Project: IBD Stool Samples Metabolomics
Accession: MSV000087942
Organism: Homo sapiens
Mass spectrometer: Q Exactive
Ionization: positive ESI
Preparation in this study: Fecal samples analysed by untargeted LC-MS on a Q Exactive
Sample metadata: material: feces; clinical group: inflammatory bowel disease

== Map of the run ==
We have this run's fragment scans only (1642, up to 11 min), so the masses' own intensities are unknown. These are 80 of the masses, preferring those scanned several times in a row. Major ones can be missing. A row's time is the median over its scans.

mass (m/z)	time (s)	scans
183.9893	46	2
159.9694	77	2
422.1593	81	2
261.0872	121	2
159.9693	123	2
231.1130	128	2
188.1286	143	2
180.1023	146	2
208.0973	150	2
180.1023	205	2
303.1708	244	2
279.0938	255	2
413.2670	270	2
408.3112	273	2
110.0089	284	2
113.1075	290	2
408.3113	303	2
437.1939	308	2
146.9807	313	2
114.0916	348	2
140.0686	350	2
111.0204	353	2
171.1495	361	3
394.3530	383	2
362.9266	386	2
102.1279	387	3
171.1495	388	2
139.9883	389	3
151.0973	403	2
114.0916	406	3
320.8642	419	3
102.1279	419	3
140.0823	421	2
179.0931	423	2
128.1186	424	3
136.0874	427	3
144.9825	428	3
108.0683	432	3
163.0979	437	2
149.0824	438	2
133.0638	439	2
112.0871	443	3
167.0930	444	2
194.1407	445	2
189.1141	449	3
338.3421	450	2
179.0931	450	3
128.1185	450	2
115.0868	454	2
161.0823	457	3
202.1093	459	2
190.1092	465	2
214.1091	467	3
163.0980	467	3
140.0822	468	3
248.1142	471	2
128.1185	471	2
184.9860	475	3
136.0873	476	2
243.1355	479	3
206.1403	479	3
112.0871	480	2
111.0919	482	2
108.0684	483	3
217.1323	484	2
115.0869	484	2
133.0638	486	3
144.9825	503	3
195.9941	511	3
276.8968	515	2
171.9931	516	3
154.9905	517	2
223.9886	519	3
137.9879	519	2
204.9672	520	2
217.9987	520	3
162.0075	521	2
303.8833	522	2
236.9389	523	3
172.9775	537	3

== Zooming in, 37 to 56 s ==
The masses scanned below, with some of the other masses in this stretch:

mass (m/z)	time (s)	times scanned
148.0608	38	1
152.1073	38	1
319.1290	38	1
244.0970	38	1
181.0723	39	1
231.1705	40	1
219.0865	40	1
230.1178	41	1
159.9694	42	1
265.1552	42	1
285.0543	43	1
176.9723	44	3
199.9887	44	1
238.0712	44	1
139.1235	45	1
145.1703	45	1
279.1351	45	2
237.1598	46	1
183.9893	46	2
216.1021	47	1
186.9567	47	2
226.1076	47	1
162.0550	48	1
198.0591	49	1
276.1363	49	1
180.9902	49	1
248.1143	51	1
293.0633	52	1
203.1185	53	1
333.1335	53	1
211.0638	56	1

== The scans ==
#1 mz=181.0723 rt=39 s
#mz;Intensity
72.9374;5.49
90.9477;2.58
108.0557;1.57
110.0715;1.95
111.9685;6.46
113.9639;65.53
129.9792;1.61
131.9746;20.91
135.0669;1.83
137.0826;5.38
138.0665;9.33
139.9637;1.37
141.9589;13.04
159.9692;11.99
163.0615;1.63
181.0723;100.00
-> Composition C7H9N4O2+; not identified further. Much of the strong signal is not assigned to this ion.

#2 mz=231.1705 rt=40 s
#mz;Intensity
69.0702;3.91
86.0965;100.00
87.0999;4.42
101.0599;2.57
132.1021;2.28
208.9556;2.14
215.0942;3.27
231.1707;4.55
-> Tentatively H-Ile-Val-OH, CCC(C)C(N)C(=O)NC(C(=O)O)C(C)C or a related isomer (C11H22N2O3, [M+H]+). Estimated probability 0.52. Class: Carboxylic acids and derivatives.
Peak formulas, by exact mass:
  m/z 231.1707 precursor
  m/z 86.0965 C5H12N+

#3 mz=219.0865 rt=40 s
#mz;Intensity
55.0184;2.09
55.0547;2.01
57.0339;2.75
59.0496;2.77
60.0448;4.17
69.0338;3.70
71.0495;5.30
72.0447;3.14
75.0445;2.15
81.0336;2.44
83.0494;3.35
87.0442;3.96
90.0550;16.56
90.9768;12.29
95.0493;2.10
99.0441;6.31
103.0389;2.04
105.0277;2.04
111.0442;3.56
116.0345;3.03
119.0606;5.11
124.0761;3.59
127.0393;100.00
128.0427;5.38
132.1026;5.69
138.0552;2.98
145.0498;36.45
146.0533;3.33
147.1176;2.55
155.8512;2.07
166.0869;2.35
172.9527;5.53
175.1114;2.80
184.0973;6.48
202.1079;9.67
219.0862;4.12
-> Likely formula C9H14O6 ([M+H]+, ion C9H15O6+). Estimated probability 0.71.
Peak formulas, by exact mass:
  m/z 219.0862 precursor
  m/z 145.0498 C6H9O4+ (C3H6O2 lost)
  m/z 127.0393 C6H7O3+ (C3H8O3 lost)
  m/z 99.0441 C5H7O2+
  m/z 71.0495 C4H7O+

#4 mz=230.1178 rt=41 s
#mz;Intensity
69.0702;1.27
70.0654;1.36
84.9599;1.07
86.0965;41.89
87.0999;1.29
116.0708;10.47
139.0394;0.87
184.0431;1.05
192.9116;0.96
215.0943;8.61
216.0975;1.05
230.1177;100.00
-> Likely formula C14H15NO2 ([M+H]+, ion C14H16NO2+).

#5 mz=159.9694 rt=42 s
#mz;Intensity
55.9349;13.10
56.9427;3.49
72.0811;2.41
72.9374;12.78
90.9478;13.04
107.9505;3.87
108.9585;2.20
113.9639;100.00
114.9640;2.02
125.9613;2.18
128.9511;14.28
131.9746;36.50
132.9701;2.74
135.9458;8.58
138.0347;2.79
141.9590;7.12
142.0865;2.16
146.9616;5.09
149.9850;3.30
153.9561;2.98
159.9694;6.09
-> Likely inorganic or metal-containing ion. Estimated probability 0.80.

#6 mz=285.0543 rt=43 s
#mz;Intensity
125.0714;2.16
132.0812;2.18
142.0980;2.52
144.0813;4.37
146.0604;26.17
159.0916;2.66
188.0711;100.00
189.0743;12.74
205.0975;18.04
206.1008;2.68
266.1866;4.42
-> Likely 3-(1H-indol-3-yl)-2-(sulfoamino)propanoic acid, O=C(O)C(Cc1c[nH]c2ccccc12)NS(=O)(=O)O (C11H12N2O5S, [M+H]+). Estimated probability 0.71.
Peak formulas, by exact mass:
  m/z 205.0975 C11H13N2O2+ (piece *NC(Cc1c[nH]c2ccccc12)C(=O)O)
  m/z 188.0711 C11H10NO2+ (piece *C(Cc1c[nH]c2ccccc12)C(=O)O)
  m/z 146.0604 C9H8NO+
  m/z 144.0813 C10H10N+
Chance of each structure for C11H12N2O5S [M+H]+:
  3-(1H-indol-3-yl)-2-(sulfoamino)propanoic acid, O=C(O)C(Cc1c[nH]c2ccccc12)NS(=O)(=O)O 71%
  none of these 29%

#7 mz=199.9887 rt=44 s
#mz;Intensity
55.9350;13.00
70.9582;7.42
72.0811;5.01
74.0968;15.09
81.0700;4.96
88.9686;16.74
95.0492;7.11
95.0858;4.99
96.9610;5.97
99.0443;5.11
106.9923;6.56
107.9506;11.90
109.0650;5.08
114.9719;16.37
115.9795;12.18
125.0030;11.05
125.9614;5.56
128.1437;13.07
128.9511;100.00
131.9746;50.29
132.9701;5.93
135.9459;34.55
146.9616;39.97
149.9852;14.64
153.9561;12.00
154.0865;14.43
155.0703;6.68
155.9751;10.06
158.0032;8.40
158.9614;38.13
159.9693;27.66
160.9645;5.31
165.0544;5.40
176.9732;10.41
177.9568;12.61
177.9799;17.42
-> Likely inorganic or metal-containing ion. Estimated probability 0.80.

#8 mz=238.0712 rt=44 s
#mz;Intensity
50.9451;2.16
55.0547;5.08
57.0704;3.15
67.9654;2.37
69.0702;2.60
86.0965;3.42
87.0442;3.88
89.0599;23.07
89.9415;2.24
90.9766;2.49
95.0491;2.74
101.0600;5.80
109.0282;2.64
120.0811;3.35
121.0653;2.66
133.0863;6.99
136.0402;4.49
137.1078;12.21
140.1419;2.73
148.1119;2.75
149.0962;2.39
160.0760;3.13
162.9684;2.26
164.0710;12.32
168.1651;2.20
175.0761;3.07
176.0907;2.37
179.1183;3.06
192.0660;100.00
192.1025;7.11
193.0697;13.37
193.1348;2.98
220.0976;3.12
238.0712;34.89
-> Likely formula C11H11NO5 ([M+H]+, ion C11H12NO5+). Estimated probability 0.90.
Peak formulas, by exact mass:
  m/z 238.0712 precursor
  m/z 192.0660 C10H10NO3+ (CH2O2 lost)
  m/z 164.0710 C9H10NO2+ (C2H2O3 lost)
  m/z 136.0402 C7H6NO2+
  m/z 101.0600 C5H9O2+
  m/z 55.0547 C4H7+

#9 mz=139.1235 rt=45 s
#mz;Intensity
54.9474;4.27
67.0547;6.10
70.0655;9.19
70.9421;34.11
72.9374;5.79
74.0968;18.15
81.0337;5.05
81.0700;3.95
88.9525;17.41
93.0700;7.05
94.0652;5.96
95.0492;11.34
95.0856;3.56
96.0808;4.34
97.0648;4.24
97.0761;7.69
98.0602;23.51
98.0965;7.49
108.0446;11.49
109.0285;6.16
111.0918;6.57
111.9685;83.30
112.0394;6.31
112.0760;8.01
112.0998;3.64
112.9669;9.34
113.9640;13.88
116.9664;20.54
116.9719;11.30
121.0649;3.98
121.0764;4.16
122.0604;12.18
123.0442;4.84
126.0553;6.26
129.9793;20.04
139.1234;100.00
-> Best ion formula, uncertain: C8H15N2+. This spectrum alone may not be enough to confirm it. Much of the strong signal is not assigned to this ion.

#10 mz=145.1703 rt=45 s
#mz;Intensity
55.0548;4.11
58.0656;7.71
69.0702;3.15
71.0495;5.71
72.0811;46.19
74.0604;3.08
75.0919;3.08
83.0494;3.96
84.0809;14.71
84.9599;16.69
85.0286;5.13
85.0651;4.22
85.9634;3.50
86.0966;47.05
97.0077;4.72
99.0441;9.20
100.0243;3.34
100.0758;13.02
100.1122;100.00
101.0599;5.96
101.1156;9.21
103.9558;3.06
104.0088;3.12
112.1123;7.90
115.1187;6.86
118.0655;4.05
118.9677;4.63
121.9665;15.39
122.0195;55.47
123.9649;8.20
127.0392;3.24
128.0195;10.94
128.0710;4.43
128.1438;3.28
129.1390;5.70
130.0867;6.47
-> Likely formula C8H20N2 ([M+H]+, ion C8H21N2+). Estimated probability 0.90. Class: Organonitrogen compounds.
Peak formulas, by exact mass:
  m/z 129.1390 C7H17N2+ (CH4 lost)
  m/z 100.1122 C6H14N+ (C2H7N lost)
  m/z 86.0966 C5H12N+ (C3H9N lost)
  m/z 72.0811 C4H10N+ (C4H11N lost)
  m/z 58.0656 C3H8N+ (C5H13N lost)
  m/z 55.0548 C4H7+

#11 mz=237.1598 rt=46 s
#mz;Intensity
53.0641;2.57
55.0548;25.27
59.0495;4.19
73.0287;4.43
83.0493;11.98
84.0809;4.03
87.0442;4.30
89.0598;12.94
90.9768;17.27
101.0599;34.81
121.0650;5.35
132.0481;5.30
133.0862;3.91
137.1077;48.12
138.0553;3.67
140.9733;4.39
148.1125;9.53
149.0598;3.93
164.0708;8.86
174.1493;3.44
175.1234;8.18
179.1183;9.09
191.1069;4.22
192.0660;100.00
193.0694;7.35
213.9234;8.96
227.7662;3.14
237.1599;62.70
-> Composition C13H21N2O2+; not identified further. This scan alone may not settle the call. Estimated probability 0.97.
Peak formulas, by exact mass:
  m/z 237.1599 precursor
  m/z 191.1069 C12H15O2+ (CH6N2 lost)
  m/z 179.1183 C10H15N2O+ (C3H6O lost)
  m/z 175.1234 C11H15N2+ (C2H6O2 lost)
  m/z 164.0708 C9H10NO2+ (C4H11N lost)
  m/z 148.1125 C10H14N+ (C3H7NO2 lost)
  m/z 137.1077 C8H13N2+
  m/z 121.0650 C8H9O+
  m/z 101.0599 C5H9O2+
  m/z 87.0442 C4H7O2+
  m/z 84.0809 C5H10N+
  m/z 83.0493 C5H7O+
  m/z 73.0287 C3H5O2+
  m/z 59.0495 C3H7O+
  m/z 55.0548 C4H7+

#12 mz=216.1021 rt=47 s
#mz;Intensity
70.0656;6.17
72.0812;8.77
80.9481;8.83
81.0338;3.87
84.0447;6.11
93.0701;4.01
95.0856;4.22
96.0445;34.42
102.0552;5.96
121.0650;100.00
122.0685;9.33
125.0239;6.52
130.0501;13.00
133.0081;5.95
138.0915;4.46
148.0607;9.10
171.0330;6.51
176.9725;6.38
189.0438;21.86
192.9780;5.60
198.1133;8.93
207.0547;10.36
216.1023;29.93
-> Best ion formula, uncertain: C13H14NO2+. Estimated probability 0.62.
Peak formulas, by exact mass:
  m/z 216.1023 precursor
  m/z 121.0650 C8H9O+ (C5H5NO lost)
  m/z 102.0552 C4H8NO2+
  m/z 96.0445 C5H6NO+
  m/z 95.0856 C7H11+
  m/z 93.0701 C7H9+
  m/z 84.0447 C4H6NO+
  m/z 70.0656 C4H8N+

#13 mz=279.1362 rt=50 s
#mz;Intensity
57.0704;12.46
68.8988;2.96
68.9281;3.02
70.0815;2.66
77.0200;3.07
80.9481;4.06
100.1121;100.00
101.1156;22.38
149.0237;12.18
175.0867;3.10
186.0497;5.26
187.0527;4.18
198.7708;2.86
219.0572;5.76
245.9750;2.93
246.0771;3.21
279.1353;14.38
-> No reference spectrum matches. Formula: undetermined. Fragments with one fitting formula: 100.1121 C6H14N+, 57.0704 C4H9+.

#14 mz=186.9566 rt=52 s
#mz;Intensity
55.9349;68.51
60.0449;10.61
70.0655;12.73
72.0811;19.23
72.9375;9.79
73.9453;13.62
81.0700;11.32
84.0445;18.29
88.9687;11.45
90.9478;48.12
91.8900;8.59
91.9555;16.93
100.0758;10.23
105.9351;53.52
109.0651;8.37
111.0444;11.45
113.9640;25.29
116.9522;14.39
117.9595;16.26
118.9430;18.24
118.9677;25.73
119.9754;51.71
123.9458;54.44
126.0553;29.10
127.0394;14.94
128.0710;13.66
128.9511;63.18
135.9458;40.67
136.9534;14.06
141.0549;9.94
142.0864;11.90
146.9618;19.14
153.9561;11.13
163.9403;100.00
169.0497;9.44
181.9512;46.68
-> Likely inorganic or metal-containing ion. Estimated probability 0.80.

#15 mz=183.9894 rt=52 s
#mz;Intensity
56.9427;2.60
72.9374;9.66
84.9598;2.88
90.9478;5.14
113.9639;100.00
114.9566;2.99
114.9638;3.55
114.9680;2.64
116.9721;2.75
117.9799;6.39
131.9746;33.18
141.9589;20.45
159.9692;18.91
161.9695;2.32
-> Likely inorganic or metal-containing ion. Estimated probability 0.80.

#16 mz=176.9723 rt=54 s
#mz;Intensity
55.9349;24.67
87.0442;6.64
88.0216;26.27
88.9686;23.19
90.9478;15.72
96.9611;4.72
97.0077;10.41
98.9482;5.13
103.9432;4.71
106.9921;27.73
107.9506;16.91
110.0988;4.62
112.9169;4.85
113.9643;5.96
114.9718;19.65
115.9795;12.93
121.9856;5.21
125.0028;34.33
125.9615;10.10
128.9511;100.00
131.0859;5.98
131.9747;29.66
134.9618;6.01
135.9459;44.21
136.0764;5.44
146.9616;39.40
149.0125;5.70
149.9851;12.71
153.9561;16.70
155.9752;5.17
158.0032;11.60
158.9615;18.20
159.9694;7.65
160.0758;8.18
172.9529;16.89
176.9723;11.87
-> Likely inorganic or metal-containing ion. Estimated probability 0.80.

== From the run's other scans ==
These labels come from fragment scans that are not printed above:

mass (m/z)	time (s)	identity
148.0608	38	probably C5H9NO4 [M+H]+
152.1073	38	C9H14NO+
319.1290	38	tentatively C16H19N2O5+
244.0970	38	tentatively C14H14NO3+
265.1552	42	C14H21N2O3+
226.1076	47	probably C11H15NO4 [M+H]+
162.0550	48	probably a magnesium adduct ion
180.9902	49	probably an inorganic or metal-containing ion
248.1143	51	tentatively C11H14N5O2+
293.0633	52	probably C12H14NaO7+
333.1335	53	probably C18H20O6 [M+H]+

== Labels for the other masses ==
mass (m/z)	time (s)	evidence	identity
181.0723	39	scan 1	probably C7H9N4O2+ (the spectrum may be mixed)
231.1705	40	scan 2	tentatively H-Ile-Val-OH or an isomer, C11H22N2O3 [M+H]+
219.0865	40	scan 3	probably C9H14O6 [M+H]+
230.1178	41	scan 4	probably C14H15NO2 [M+H]+
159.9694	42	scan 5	probably an inorganic or metal-containing ion
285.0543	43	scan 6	likely 3-(1H-indol-3-yl)-2-(sulfoamino)propanoic acid, C11H12N2O5S [M+H]+
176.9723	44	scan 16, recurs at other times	probably an inorganic or metal-containing ion (perhaps background, or a peak's tail)
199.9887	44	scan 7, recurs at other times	probably an inorganic or metal-containing ion (perhaps background, or a peak's tail)
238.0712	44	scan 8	probably C11H11NO5 [M+H]+
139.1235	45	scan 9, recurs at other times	tentatively C8H15N2+ (the spectrum may be mixed) (perhaps background, or a peak's tail)
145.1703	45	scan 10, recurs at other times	probably C8H20N2 [M+H]+ (perhaps background, or a peak's tail)
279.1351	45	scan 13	unknown
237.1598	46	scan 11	probably C13H21N2O2+
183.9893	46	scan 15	probably an inorganic or metal-containing ion
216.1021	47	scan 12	tentatively C13H14NO2+
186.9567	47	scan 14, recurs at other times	probably an inorganic or metal-containing ion (perhaps background, or a peak's tail)
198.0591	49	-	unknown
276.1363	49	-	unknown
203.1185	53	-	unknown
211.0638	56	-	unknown